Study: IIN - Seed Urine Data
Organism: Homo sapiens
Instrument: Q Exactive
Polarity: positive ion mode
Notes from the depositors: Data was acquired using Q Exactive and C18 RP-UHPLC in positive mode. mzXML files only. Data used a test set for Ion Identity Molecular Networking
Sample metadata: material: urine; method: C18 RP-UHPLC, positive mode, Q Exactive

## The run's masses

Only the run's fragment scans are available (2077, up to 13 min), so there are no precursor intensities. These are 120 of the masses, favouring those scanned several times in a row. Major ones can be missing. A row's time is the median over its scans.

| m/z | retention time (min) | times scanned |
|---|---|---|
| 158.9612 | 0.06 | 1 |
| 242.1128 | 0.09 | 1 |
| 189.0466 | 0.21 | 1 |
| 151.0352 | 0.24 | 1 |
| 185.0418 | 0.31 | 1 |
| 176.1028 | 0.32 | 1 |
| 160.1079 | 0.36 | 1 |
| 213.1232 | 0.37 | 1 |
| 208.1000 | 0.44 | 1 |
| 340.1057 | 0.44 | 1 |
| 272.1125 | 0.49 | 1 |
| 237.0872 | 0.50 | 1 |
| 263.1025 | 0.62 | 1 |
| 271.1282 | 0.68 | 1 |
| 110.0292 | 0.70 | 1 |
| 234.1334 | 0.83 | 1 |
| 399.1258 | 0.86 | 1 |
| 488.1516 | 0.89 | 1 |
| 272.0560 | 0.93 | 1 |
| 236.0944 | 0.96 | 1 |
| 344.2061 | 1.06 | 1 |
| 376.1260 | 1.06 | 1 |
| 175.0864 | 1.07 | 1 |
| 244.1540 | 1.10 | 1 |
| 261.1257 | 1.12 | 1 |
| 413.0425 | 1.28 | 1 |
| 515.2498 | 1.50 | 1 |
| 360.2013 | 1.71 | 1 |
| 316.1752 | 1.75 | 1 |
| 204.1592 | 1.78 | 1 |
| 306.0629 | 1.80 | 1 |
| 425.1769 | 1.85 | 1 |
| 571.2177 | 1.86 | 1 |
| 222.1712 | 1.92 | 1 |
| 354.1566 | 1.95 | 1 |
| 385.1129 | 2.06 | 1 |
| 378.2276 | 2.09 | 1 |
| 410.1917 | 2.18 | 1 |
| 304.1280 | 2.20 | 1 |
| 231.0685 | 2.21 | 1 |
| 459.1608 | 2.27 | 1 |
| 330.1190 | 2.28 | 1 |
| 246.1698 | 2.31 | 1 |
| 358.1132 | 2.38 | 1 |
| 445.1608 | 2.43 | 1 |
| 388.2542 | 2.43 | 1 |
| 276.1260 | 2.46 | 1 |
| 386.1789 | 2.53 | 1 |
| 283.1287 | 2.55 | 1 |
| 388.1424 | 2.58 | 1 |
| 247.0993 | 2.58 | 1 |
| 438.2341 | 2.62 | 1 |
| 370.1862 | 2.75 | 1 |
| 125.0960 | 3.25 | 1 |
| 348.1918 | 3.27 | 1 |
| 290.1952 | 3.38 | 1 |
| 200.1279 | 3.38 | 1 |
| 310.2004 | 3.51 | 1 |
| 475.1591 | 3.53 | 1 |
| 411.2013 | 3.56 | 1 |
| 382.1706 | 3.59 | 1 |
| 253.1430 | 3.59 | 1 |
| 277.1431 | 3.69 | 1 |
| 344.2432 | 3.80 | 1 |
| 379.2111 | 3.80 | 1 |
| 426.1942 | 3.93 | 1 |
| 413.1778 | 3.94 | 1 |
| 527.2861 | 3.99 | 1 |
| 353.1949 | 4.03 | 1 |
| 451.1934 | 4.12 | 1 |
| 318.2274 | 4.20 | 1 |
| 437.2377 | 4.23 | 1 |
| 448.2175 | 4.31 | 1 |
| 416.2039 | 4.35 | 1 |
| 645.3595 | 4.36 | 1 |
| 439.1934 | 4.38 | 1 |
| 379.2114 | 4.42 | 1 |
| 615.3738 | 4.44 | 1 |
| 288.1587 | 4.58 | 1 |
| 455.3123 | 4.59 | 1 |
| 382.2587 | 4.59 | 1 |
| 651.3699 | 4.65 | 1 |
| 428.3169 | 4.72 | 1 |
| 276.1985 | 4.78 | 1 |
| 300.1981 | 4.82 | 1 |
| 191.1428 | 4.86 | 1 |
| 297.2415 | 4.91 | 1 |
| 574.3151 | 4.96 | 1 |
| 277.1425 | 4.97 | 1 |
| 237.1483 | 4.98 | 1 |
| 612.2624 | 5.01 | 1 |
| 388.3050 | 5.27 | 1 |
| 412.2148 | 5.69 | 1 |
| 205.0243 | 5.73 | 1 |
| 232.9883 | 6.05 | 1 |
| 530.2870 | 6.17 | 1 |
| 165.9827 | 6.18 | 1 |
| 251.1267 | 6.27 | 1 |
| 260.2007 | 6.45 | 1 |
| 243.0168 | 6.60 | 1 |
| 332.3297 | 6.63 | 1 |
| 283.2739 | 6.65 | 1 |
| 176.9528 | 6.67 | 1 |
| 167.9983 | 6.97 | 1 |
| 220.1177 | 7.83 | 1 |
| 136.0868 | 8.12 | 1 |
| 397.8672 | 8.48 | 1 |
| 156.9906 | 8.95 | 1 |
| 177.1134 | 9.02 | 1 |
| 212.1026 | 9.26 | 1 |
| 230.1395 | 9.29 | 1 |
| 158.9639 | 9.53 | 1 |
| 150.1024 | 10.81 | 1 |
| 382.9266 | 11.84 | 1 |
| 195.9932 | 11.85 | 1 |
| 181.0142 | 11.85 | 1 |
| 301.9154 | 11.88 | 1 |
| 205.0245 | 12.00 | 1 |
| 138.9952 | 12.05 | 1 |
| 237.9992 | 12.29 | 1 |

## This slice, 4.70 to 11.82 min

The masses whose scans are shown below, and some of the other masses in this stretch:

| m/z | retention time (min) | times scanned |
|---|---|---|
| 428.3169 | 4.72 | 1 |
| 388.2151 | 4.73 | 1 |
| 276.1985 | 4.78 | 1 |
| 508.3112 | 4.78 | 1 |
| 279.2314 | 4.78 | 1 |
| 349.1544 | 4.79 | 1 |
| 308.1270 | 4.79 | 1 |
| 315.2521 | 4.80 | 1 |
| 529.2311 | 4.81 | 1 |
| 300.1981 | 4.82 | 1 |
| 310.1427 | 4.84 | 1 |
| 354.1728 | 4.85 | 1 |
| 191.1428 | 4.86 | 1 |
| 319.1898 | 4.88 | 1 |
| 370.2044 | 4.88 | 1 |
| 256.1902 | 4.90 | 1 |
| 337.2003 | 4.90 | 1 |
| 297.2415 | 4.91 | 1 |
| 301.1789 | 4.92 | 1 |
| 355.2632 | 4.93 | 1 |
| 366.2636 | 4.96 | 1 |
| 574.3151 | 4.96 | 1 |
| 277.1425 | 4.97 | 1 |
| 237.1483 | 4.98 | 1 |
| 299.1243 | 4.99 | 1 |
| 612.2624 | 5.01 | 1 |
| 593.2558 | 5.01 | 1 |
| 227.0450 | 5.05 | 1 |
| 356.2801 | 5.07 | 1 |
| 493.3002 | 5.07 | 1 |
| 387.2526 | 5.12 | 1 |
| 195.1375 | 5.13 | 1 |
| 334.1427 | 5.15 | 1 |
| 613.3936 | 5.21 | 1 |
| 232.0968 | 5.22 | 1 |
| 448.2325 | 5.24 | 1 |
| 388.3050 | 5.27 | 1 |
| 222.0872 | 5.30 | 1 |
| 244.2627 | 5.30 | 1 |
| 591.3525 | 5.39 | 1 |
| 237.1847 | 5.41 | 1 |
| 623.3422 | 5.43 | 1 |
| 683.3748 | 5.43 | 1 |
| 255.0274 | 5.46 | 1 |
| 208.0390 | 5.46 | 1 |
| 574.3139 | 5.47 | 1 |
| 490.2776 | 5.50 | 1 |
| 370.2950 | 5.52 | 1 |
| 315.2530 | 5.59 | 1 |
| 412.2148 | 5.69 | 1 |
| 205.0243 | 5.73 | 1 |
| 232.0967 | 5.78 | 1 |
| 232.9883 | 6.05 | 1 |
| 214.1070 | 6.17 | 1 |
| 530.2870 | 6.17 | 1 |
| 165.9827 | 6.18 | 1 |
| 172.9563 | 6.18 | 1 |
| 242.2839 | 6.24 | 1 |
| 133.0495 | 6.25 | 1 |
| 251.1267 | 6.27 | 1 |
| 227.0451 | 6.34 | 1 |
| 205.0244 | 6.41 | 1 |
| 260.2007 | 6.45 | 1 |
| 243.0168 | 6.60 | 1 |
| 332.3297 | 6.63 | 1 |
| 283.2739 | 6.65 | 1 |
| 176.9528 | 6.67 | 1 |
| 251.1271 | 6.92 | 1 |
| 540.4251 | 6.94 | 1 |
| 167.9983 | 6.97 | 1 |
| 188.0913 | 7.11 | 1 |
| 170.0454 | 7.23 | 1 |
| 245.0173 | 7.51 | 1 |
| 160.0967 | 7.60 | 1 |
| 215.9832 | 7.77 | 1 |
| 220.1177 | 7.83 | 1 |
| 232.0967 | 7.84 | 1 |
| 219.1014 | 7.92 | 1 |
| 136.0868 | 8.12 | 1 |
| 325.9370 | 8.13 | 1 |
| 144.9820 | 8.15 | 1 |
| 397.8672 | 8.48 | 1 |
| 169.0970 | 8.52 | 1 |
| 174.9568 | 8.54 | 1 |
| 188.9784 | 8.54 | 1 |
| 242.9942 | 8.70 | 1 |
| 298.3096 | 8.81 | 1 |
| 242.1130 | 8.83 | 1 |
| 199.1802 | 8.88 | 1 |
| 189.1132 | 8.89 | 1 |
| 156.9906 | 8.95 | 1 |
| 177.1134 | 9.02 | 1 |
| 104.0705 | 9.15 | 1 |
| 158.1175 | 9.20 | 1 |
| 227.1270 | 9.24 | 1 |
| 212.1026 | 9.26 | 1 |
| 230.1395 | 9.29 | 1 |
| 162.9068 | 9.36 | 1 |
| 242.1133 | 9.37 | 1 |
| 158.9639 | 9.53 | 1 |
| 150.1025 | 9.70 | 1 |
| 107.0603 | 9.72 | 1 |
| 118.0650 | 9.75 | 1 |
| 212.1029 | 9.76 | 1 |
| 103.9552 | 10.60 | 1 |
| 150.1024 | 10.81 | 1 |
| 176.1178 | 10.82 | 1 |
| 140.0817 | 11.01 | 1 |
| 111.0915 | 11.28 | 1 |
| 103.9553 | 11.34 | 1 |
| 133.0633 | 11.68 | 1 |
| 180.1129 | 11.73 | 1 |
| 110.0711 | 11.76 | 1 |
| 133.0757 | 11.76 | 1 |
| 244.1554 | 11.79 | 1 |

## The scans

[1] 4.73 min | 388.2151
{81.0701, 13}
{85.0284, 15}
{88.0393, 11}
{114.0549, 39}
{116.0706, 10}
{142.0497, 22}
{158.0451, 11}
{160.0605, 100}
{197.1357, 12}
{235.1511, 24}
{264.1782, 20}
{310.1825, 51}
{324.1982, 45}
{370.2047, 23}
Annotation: Ion formula probably C19H34NO5S+. This ion alone may not settle the call. (p = 0.74).
Fragment ions: 81.0701: C6H9+ | 85.0284: C4H5O2+ | 88.0393: C3H6NO2+ | 114.0549: C5H8NO2+ | 116.0706: C5H10NO2+ | 142.0497: C6H8NO3+ | 158.0451: C6H8NO4+ | 160.0605: C6H10NO4+ | 197.1357: C12H21S+ | 235.1511: C15H23S+ | 264.1782: C16H26NS+ | 310.1825: C17H28NO2S+ (loss of C2H6O3) | 324.1982: C18H30NO2S+ (loss of CH2O2 + H2O) | 370.2047: C19H32NO4S+ (loss of H2O)

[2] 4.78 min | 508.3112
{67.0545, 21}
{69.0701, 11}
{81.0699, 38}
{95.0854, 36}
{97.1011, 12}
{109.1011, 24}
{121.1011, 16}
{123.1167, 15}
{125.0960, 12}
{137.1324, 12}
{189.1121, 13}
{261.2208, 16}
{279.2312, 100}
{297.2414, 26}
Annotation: Ion C24H46NO10+, likely [M+NH4]+ of C24H42O10; structure open. (p = 0.97). Likely class: Fatty Acyls.
Fragment ions: 67.0545: C5H7+ | 69.0701: C5H9+ | 81.0699: C6H9+ | 95.0854: C7H11+ | 97.1011: C7H13+ | 109.1011: C8H13+ | 121.1011: C9H13+ | 123.1167: C9H15+ | 125.0960: C8H13O+ | 137.1324: C10H17+ | 189.1121: C9H17O4+ | 261.2208: C18H29O+ | 279.2312: C18H31O2+ | 297.2414: C18H33O3+
Ranked candidates for C24H42O10 [M+NH4]+: 0.11 12-Hydroxy-13-O-glucuronoside-octadec-9Z-enoate, CCCCCC(O)C(CC=CCCCCCCCC(=O)O)OC1OC(C(=O)O)C(O)C(O)C1O | 0.11 12-O-Glucuronoside-13-hydroxyoctadec-9Z-enoate, CCCCCC(OC1OC(C(=O)O)C(O)C(O)C1O)C(O)CC=CCCCCCCCC(=O)O | 0.06 9-Hydroxy-10-O-glucuronoside-12Z-octadecenoate, CCCCCC=CCC(OC1OC(C(=O)O)C(O)C(O)C1O)C(O)CCCCCCCC(=O)O | 0.04 10-Hydroxy-octadec-12Z-enoate-9-glucuronide, CCCCCC=CCC(O)C(CCCCCCCC(=O)O)OC1OC(C(=O)O)C(O)C(O)C1O | 0.68 none of these

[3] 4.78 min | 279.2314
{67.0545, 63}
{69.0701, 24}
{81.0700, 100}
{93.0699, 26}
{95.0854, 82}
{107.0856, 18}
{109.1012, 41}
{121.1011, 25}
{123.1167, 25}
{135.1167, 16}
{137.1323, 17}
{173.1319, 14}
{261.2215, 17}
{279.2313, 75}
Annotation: Composition C18H31O2+; not identified further. (p = 1.00). Likely class: Fatty Acyls.
Fragment ions: 67.0545: C5H7+ | 69.0701: C5H9+ | 81.0700: C6H9+ | 93.0699: C7H9+ | 95.0854: C7H11+ | 107.0856: C8H11+ | 109.1012: C8H13+ | 121.1011: C9H13+ | 123.1167: C9H15+ | 135.1167: C10H15+ | 137.1323: C10H17+ | 261.2215: C18H29O+ (loss of H2O) | 279.2313: C18H31O2+ (precursor)

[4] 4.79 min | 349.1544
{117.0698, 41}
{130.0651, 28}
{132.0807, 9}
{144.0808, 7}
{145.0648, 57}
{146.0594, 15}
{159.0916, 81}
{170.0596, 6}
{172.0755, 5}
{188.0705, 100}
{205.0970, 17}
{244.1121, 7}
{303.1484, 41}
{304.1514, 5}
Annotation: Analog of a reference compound (O=C(CCc1ccccc1)NC(Cc1c[nH]c2ccccc12)C(=O)O); mass difference +12.0000, +C. Formula C21H20N2O3, [M+H]+. The scaffold is a hypothesis.
Fragment ions: 117.0698: C9H9+ | 130.0651: C9H8N+ | 132.0807: C9H10N+ | 144.0808: C10H10N+ | 145.0648: C10H9O+ | 146.0594: C9H8NO+ | 159.0916: C10H11N2+ | 170.0596: C11H8NO+ | 172.0755: C11H10NO+ | 188.0705: C11H10NO2+ | 205.0970: C11H13N2O2+ | 303.1484: C20H19N2O+ (loss of CH2O2)

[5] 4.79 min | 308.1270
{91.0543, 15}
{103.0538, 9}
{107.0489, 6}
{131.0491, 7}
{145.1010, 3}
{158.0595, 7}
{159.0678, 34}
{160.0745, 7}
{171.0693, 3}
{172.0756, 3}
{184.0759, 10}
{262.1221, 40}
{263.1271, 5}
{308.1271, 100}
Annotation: Ion C19H18NO3+, likely [M+H]+ of C19H17NO3; structure open. (p = 0.80).
Fragment ions: 91.0543: C7H7+ | 103.0538: C8H7+ | 107.0489: C7H7O+ | 131.0491: C9H7O+ | 145.1010: C11H13+ | 158.0595: C10H8NO+ | 159.0678: C10H9NO+• | 172.0756: C11H10NO+ | 184.0759: C12H10NO+ | 262.1221: C18H16NO+ (loss of CH2O2) | 308.1271: C19H18NO3+ (precursor)

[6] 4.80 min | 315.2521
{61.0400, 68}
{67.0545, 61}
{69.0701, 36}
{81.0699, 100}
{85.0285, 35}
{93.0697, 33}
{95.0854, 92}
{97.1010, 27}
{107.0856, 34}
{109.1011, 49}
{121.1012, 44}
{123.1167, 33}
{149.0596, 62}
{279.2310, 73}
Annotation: Ion C18H35O4+, likely [M+H]+ of C18H34O4; structure open. (p = 0.77).
Fragment ions: 67.0545: C5H7+ | 69.0701: C5H9+ | 81.0699: C6H9+ | 85.0285: C4H5O2+ | 93.0697: C7H9+ | 95.0854: C7H11+ | 97.1010: C7H13+ | 107.0856: C8H11+ | 109.1011: C8H13+ | 121.1012: C9H13+ | 123.1167: C9H15+ | 279.2310: C18H31O2+ (loss of 2 H2O)
Ranked candidates for C18H34O4 [M+H]+: 0.10 18-hydroxy-(9,10)-epoxy-octadecanoate, O=C(O)CCCCCCCC1OC1CCCCCCCCO | 0.90 none of these

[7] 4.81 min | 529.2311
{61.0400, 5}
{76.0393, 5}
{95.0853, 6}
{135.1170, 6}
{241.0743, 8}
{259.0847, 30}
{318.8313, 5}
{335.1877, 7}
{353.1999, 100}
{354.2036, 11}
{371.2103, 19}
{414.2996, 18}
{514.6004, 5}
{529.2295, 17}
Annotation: Precursor loses C6H8O6 to 353.1999. By mass alone: 135.1170 C10H15+, 95.0853 C7H11+.

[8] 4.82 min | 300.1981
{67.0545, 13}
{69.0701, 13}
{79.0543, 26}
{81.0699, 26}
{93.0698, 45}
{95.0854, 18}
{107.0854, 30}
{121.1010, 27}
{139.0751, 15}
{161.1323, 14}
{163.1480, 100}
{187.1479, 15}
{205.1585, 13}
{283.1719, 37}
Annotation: Composition C16H30NO2S+; not identified further. (p = 0.93).
Fragment ions: 67.0545: C5H7+ | 69.0701: C5H9+ | 79.0543: C6H7+ | 81.0699: C6H9+ | 93.0698: C7H9+ | 95.0854: C7H11+ | 107.0854: C8H11+ | 121.1010: C9H13+ | 139.0751: C8H11O2+ | 161.1323: C12H17+ | 163.1480: C12H19+ | 187.1479: C14H19+ | 205.1585: C14H21O+ | 283.1719: C16H27O2S+ (loss of NH3)

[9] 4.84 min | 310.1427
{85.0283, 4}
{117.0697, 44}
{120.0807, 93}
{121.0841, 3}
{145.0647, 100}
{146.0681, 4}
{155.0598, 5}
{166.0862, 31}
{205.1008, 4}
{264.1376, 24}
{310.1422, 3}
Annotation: Ion C19H20NO3+, likely [M+H]+ of C19H19NO3; structure open. (p = 0.87). Likely class: Carboxylic acids and derivatives.
Fragment ions: 117.0697: C9H9+ | 120.0807: C8H10N+ | 145.0647: C10H9O+ | 166.0862: C9H12NO2+ | 264.1376: C18H18NO+ (loss of CH2O2) | 310.1422: C19H20NO3+ (precursor)

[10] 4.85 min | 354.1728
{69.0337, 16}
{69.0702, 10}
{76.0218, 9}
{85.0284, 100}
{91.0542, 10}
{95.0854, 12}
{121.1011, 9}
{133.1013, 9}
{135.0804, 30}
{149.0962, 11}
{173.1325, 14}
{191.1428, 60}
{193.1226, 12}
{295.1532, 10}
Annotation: Ion formula probably C18H28NO4S+. (p = 0.51).
Fragment ions: 69.0337: C4H5O+ | 69.0702: C5H9+ | 76.0218: C2H6NS+ | 85.0284: C4H5O2+ | 91.0542: C7H7+ | 95.0854: C7H11+ | 121.1011: C9H13+ | 133.1013: C10H13+ | 135.0804: C9H11O+ | 149.0962: C10H13O+ | 173.1325: C13H17+ | 191.1428: C13H19O+ | 193.1226: C12H17O2+

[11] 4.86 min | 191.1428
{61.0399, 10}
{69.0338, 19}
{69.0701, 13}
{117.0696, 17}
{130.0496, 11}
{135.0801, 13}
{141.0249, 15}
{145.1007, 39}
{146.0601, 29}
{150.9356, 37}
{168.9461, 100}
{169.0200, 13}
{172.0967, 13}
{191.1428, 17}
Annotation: Ion formula probably C13H19O+. Some main peaks are unassigned, so the spectrum may be mixed.

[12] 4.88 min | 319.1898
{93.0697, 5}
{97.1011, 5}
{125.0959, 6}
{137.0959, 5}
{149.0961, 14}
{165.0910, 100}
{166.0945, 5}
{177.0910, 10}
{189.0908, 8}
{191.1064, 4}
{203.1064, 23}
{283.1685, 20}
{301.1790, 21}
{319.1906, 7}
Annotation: Composition C19H27O4+; not identified further. (p = 1.00).
Fragment ions: 93.0697: C7H9+ | 97.1011: C7H13+ | 125.0959: C8H13O+ | 137.0959: C9H13O+ | 149.0961: C10H13O+ | 165.0910: C10H13O2+ | 177.0910: C11H13O2+ | 189.0908: C12H13O2+ | 191.1064: C12H15O2+ | 203.1064: C13H15O2+ | 283.1685: C19H23O2+ (loss of 2 H2O) | 301.1790: C19H25O3+ (loss of H2O) | 319.1906: C19H27O4+ (precursor)

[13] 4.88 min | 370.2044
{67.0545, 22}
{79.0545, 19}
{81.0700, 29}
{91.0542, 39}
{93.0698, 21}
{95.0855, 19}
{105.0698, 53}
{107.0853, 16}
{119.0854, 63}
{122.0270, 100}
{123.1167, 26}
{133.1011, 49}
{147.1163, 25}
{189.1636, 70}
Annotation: Ion C19H32NO4S+, likely [M+H]+ of C19H31NO4S; structure open. (p = 0.92).
Fragment ions: 67.0545: C5H7+ | 79.0545: C6H7+ | 81.0700: C6H9+ | 91.0542: C7H7+ | 93.0698: C7H9+ | 95.0855: C7H11+ | 105.0698: C8H9+ | 107.0853: C8H11+ | 119.0854: C9H11+ | 122.0270: C3H8NO2S+ | 123.1167: C9H15+ | 133.1011: C10H13+ | 147.1163: C11H15+ | 189.1636: C14H21+
Ranked candidates for C19H31NO4S [M+H]+: 0.14 CCCCCCCC=CC=CC=CC(CC(=O)O)SCC(N)C(=O)O (in silico) | 0.86 none of these

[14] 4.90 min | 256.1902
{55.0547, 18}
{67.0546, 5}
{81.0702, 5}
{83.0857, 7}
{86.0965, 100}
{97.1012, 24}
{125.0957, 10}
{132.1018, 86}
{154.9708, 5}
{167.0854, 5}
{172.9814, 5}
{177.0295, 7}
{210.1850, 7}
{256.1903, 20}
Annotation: Ion C14H26NO3+, likely [M+H]+ of C14H25NO3; structure open. (p = 0.84).
Fragment ions: 55.0547: C4H7+ | 67.0546: C5H7+ | 81.0702: C6H9+ | 83.0857: C6H11+ | 86.0965: C5H12N+ | 97.1012: C7H13+ | 125.0957: C8H13O+ | 132.1018: C6H14NO2+ | 210.1850: C13H24NO+ (loss of CH2O2) | 256.1903: C14H26NO3+ (precursor)

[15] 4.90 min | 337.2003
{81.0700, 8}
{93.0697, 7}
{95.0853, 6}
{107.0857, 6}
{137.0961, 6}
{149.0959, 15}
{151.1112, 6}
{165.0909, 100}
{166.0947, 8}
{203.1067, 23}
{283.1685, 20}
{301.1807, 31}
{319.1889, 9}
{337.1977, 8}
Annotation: Composition C19H29O5+; not identified further. (p = 0.99).
Fragment ions: 81.0700: C6H9+ | 93.0697: C7H9+ | 95.0853: C7H11+ | 107.0857: C8H11+ | 137.0961: C9H13O+ | 149.0959: C10H13O+ | 151.1112: C10H15O+ | 165.0909: C10H13O2+ | 203.1067: C13H15O2+ | 283.1685: C19H23O2+ (loss of 3 H2O) | 301.1807: C19H25O3+ (loss of 2 H2O) | 319.1889: C19H27O4+ (loss of H2O) | 337.1977: C19H29O5+ (precursor)

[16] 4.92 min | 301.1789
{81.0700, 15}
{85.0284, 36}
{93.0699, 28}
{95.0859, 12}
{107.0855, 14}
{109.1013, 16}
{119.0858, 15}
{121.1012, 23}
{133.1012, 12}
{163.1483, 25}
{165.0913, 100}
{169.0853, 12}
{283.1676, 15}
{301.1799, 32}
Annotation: Ion formula probably C19H25O3+. (p = 0.63).
Fragment ions: 81.0700: C6H9+ | 85.0284: C4H5O2+ | 93.0699: C7H9+ | 95.0859: C7H11+ | 107.0855: C8H11+ | 109.1013: C8H13+ | 119.0858: C9H11+ | 121.1012: C9H13+ | 133.1012: C10H13+ | 163.1483: C12H19+ | 165.0913: C10H13O2+ | 169.0853: C9H13O3+ | 301.1799: C19H25O3+ (precursor)

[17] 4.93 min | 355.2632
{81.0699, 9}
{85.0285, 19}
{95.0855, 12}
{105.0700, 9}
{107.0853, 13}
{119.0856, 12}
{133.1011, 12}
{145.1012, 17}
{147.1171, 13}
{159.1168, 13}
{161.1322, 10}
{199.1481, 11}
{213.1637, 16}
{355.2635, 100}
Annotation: Composition C24H35O2+; not identified further. (p = 1.00). Likely class: Steroids and steroid derivatives.
Fragment ions: 81.0699: C6H9+ | 85.0285: C4H5O2+ | 95.0855: C7H11+ | 105.0700: C8H9+ | 107.0853: C8H11+ | 119.0856: C9H11+ | 133.1011: C10H13+ | 145.1012: C11H13+ | 147.1171: C11H15+ | 159.1168: C12H15+ | 161.1322: C12H17+ | 199.1481: C15H19+ | 213.1637: C16H21+ | 355.2635: C24H35O2+ (precursor)

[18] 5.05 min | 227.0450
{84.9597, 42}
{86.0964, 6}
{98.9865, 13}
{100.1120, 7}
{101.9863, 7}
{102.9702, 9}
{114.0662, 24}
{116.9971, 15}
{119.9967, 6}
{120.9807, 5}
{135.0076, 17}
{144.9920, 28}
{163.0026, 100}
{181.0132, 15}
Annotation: Unassigned.

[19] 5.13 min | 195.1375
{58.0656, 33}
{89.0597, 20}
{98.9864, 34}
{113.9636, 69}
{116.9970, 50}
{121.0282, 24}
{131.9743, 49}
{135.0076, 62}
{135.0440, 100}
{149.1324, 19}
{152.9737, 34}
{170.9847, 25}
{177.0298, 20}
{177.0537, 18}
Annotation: Precursor loses CH2O2 to 149.1324. By mass alone: 149.1324 C11H17+, 89.0597 C4H9O2+, 58.0656 C3H8N+. Commonly read as 89.0597 (polyethylene glycol unit), though other structures fit.

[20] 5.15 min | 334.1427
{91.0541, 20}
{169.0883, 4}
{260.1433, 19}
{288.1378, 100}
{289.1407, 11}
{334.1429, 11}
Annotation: Ion formula probably C21H20NO3+. (p = 0.63).
Fragment ions: 91.0541: C7H7+ | 260.1433: C19H18N+ (loss of C2H2O3) | 288.1378: C20H18NO+ (loss of CH2O2) | 334.1429: C21H20NO3+ (precursor)

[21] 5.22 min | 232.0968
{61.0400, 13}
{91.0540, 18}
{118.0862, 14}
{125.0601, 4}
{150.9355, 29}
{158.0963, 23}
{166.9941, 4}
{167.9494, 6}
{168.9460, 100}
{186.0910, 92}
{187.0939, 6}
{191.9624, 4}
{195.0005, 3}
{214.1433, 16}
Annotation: Ion formula probably C13H14NO3+. The call may need more than this one scan. Some main peaks are unassigned, so the spectrum may be mixed.

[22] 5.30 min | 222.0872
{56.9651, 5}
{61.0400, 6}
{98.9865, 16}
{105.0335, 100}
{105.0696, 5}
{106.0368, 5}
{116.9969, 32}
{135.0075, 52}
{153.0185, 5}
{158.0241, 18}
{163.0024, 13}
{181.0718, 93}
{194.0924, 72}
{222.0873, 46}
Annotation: Precursor loses CO to 194.0924. By mass alone: 105.0696 C8H9+.

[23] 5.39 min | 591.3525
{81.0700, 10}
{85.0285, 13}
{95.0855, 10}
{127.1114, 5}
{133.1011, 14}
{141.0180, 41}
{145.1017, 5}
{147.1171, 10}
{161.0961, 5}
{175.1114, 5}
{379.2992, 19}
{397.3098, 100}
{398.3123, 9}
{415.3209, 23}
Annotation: Ion C33H51O9+, likely [M+H]+ of C33H50O9; structure open. (p = 0.79). Likely class: Steroids and steroid derivatives.
Fragment ions: 81.0700: C6H9+ | 85.0285: C4H5O2+ | 95.0855: C7H11+ | 127.1114: C8H15O+ | 133.1011: C10H13+ | 141.0180: C6H5O4+ | 145.1017: C11H13+ | 147.1171: C11H15+ | 161.0961: C11H13O+ | 175.1114: C12H15O+ | 379.2992: C27H39O+ | 397.3098: C27H41O2+ | 415.3209: C27H43O3+

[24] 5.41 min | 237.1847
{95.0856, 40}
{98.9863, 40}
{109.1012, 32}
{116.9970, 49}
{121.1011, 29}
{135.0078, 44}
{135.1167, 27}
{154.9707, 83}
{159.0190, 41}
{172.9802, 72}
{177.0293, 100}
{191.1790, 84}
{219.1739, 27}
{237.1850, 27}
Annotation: Ion C15H25O2+, likely [M+H]+ of C15H24O2; structure open. Some main peaks are unassigned, so the spectrum may be mixed.

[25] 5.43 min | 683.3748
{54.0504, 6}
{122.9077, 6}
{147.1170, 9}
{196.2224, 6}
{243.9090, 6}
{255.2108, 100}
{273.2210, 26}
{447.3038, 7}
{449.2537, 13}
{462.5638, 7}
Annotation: Tentative formulas, best first: C37H56NaO10+, score 0.22. By mass alone: 147.1170 C11H15+.

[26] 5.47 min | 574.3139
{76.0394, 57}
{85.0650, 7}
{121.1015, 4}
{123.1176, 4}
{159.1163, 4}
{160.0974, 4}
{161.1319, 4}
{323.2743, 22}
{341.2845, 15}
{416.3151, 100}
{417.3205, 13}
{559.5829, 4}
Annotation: Tentative formulas, best first: C28H49NO9P+, score 0.69. If right, neutral C28H48NO9P, [M+H]+. Assuming C28H49NO9P+: assigned ions: 416.3151 C26H42NO3+, 341.2845 C24H37O+, 323.2743 C24H35+, 161.1319 C12H17+, 121.1015 C9H13+, 85.0650 C5H9O+, 76.0394 C2H6NO2+.

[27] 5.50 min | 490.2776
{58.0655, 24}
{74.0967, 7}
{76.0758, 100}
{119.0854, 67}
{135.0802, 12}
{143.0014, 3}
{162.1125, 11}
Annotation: By mass alone: 162.1125 C7H16NO3+, 119.0854 C9H11+, 76.0758 C3H10NO+, 74.0967 C4H12N+, 58.0655 C3H8N+.

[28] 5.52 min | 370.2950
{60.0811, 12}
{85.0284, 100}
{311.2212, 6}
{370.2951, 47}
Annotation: Ion C21H40NO4+, likely [M]+ of C21H40NO4; structure open. (p = 0.89). Likely class: Fatty Acyls.
Fragment ions: 60.0811: C3H10N+ | 85.0284: C4H5O2+ | 311.2212: C18H31O4+ (loss of C3H9N) | 370.2951: C21H40NO4+ (precursor)

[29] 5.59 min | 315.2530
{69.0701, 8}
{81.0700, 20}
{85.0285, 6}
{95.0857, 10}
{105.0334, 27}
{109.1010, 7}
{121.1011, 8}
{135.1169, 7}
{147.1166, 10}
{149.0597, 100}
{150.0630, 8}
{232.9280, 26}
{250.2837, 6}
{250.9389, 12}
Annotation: Ion formula probably C18H35O4+.

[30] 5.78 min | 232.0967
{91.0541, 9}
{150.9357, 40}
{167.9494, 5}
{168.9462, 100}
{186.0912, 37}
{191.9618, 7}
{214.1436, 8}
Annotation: Ion formula probably C13H14NO3+. The call may need more than this one scan. Some main peaks are unassigned, so the spectrum may be mixed.

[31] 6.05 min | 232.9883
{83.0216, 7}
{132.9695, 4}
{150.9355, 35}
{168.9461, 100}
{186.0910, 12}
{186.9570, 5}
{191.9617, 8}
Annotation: Likely inorganic or metal-containing ion. (p = 0.80)

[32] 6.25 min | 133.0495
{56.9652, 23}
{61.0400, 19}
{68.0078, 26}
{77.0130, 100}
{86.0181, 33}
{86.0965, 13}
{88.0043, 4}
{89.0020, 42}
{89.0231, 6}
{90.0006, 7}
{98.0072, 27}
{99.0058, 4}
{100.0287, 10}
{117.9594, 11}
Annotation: By mass alone: 89.0231 C3H5O3+.

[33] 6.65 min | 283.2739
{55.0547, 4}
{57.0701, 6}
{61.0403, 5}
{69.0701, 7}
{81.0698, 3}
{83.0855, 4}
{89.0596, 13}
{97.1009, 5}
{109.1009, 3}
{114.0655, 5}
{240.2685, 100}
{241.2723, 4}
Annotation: Ion C17H35N2O+, likely [M+H]+ of C17H34N2O; structure open. (p = 0.80).
Fragment ions: 57.0701: C4H9+ | 69.0701: C5H9+ | 83.0855: C6H11+ | 97.1009: C7H13+ | 240.2685: C16H34N+ (loss of HNCO)
Ranked candidates for C17H34N2O [M+H]+: 0.44 [(Z)-hexadec-7-enyl]urea, CCCCCCCCC=CCCCCCCNC(N)=O | 0.56 none of these

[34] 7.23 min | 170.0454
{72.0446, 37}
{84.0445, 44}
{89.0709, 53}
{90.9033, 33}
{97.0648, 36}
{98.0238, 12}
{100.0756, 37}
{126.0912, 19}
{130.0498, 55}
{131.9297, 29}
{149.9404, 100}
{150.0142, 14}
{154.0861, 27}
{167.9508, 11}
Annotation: Composition C7H8NO4+; not identified further. This scan alone may not settle the call. Some main peaks are unassigned, so the spectrum may be mixed.

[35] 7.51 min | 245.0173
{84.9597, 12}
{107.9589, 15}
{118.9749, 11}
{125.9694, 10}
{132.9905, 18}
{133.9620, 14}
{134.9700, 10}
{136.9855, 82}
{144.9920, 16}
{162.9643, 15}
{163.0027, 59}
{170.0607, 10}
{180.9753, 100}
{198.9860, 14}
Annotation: Likely inorganic or metal-containing ion. (p = 0.80)

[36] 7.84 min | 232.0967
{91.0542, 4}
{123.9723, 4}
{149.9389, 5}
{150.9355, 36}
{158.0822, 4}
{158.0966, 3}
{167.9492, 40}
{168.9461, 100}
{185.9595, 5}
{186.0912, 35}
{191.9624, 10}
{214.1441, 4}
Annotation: Ion formula probably C13H14NO3+. The call may need more than this one scan. Some main peaks are unassigned, so the spectrum may be mixed.

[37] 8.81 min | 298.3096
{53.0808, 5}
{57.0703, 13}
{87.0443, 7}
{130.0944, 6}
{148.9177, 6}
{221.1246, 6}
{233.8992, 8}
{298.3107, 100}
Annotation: Composition C19H40NO+; not identified further.

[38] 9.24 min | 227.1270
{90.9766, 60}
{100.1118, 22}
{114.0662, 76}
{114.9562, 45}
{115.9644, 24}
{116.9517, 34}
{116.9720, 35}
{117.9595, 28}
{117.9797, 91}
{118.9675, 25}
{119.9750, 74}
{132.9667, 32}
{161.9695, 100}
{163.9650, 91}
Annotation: Likely inorganic or metal-containing ion. (p = 0.80)

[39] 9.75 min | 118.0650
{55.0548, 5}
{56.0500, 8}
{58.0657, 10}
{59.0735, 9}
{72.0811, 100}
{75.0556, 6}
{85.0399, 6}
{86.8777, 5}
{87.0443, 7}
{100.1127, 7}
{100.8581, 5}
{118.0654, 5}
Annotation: Composition C8H8N+; not identified further. This scan alone may not settle the call.

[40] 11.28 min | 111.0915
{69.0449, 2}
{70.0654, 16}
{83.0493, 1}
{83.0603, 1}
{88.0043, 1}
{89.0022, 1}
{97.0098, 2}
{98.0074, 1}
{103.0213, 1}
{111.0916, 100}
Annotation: Composition C6H11N2+; not identified further. This scan alone may not settle the call. (p = 0.98).
Fragment ions: 69.0449: C3H5N2+ (loss of C3H6) | 70.0654: C4H8N+ (loss of C2H3N) | 83.0603: C4H7N2+ (loss of C2H4) | 111.0916: C6H11N2+ (precursor)

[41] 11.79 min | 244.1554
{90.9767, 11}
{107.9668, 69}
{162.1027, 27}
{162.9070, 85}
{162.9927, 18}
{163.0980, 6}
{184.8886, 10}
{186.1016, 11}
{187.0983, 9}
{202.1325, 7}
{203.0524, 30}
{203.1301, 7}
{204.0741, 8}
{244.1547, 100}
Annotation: Composition C13H18N5+; not identified further. This ion alone may not settle the call.

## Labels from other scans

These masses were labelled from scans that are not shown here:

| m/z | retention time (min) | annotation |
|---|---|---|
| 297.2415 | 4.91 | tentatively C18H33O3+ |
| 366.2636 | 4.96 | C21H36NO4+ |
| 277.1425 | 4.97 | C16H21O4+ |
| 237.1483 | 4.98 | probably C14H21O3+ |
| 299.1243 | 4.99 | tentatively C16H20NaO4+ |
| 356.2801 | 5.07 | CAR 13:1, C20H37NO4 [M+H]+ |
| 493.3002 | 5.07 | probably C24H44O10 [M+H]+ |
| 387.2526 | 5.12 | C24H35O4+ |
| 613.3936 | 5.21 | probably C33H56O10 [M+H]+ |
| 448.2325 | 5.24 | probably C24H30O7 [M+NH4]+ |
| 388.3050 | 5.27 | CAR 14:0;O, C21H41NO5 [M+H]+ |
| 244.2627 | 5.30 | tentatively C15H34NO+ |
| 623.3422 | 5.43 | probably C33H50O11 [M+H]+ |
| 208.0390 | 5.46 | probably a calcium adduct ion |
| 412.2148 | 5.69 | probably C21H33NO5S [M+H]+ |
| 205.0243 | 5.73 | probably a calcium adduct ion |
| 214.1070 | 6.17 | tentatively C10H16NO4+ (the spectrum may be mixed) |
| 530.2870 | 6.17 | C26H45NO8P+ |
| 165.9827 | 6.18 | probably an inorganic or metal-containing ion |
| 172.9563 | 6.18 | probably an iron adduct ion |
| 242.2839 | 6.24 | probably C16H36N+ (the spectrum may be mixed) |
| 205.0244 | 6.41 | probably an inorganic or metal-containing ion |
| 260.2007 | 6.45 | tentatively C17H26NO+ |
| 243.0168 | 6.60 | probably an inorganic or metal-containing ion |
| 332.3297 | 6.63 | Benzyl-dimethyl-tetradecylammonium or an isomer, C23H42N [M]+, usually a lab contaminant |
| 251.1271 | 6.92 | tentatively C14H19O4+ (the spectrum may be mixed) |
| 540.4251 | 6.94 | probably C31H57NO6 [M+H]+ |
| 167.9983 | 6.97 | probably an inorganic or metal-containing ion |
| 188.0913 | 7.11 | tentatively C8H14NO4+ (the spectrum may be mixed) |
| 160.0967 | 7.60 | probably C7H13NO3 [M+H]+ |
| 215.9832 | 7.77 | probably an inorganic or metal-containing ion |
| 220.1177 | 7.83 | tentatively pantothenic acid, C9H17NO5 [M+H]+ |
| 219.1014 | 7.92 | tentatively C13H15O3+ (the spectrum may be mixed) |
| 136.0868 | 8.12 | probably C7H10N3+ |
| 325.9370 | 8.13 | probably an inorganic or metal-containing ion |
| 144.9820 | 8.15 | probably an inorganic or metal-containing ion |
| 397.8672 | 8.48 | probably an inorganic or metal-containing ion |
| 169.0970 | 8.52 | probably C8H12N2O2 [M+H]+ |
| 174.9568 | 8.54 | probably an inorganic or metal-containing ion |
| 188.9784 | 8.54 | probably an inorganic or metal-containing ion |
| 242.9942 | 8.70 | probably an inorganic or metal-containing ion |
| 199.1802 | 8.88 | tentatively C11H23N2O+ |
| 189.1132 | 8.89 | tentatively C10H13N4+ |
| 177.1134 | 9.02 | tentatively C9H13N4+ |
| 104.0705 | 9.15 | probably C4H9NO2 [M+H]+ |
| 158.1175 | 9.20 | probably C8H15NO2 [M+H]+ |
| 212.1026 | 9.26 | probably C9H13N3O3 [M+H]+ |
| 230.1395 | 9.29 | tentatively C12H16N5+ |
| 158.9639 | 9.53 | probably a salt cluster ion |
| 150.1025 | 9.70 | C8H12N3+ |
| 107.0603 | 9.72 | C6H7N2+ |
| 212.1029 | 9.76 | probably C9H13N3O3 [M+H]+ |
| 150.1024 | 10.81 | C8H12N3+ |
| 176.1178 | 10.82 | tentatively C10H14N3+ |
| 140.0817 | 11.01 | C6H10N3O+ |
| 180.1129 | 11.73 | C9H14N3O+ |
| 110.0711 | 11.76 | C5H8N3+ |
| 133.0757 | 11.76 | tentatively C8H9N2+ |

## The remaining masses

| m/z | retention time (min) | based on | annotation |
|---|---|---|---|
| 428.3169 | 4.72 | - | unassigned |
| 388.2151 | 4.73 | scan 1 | tentatively C19H34NO5S+ |
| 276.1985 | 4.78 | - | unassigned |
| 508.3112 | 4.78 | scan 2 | probably C24H42O10 [M+NH4]+ |
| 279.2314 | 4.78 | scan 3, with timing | probably [M+H-2H2O]+ of the molecule that gives 315.2521 (C18H34O4) |
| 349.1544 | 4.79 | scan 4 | probably C21H20N2O3 [M+H]+ |
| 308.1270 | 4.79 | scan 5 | probably C19H17NO3 [M+H]+ |
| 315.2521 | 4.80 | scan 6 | probably C18H34O4 [M+H]+ |
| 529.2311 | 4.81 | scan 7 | unassigned |
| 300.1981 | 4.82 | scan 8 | C16H30NO2S+ |
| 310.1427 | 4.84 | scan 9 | probably C19H19NO3 [M+H]+ |
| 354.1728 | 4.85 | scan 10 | tentatively C18H28NO4S+ |
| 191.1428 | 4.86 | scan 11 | tentatively C13H19O+ (the spectrum may be mixed) |
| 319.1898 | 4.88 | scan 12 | C19H27O4+ |
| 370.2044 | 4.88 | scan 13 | probably C19H31NO4S [M+H]+ |
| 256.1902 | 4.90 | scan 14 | probably C14H25NO3 [M+H]+ |
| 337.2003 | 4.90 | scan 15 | C19H29O5+ |
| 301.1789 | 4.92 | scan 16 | tentatively C19H25O3+ |
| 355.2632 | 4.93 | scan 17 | C24H35O2+ |
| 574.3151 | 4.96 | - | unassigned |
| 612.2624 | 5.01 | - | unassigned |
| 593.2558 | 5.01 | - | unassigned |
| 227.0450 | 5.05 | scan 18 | unassigned |
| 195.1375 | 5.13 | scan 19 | unassigned |
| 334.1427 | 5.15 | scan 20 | tentatively C21H20NO3+ |
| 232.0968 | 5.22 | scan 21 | tentatively C13H14NO3+ (the spectrum may be mixed) |
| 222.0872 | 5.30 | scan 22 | unassigned |
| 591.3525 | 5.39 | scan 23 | probably C33H50O9 [M+H]+ |
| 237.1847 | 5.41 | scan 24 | probably C15H24O2 [M+H]+ (the spectrum may be mixed) |
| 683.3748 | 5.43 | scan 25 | unassigned |
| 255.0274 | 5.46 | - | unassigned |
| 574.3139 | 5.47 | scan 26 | unassigned |
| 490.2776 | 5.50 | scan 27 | unassigned |
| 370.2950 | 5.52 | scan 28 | probably C21H40NO4 [M]+ |
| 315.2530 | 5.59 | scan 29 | tentatively C18H35O4+ |
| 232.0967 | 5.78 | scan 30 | tentatively C13H14NO3+ (the spectrum may be mixed) |
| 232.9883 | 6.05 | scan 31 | probably an inorganic or metal-containing ion |
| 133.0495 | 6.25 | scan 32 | unassigned |
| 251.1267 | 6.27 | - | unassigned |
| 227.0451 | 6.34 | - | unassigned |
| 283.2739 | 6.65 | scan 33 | probably C17H34N2O [M+H]+ |
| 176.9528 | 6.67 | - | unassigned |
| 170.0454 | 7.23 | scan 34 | probably C7H8NO4+ (the spectrum may be mixed) |
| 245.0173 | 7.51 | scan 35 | probably an inorganic or metal-containing ion |
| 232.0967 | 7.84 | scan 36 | tentatively C13H14NO3+ (the spectrum may be mixed) |
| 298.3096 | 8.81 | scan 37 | probably C19H40NO+ |
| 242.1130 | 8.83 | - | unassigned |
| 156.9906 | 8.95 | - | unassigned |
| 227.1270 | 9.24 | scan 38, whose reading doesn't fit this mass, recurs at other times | unassigned (perhaps background, or a peak's tail) |
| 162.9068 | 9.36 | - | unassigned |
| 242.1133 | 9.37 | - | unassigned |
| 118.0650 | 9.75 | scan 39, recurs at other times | probably C8H8N+ (perhaps background, or a peak's tail) |
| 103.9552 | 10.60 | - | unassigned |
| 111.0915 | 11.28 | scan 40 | probably C6H11N2+ |
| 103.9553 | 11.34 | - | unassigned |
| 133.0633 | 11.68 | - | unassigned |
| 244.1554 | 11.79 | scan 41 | probably C13H18N5+ |

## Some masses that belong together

- At 4.80 min, 2 masses probably come from one molecule, C18H34O4: 315.2521 [M+H]+ and 279.2314 [M+H-2H2O]+.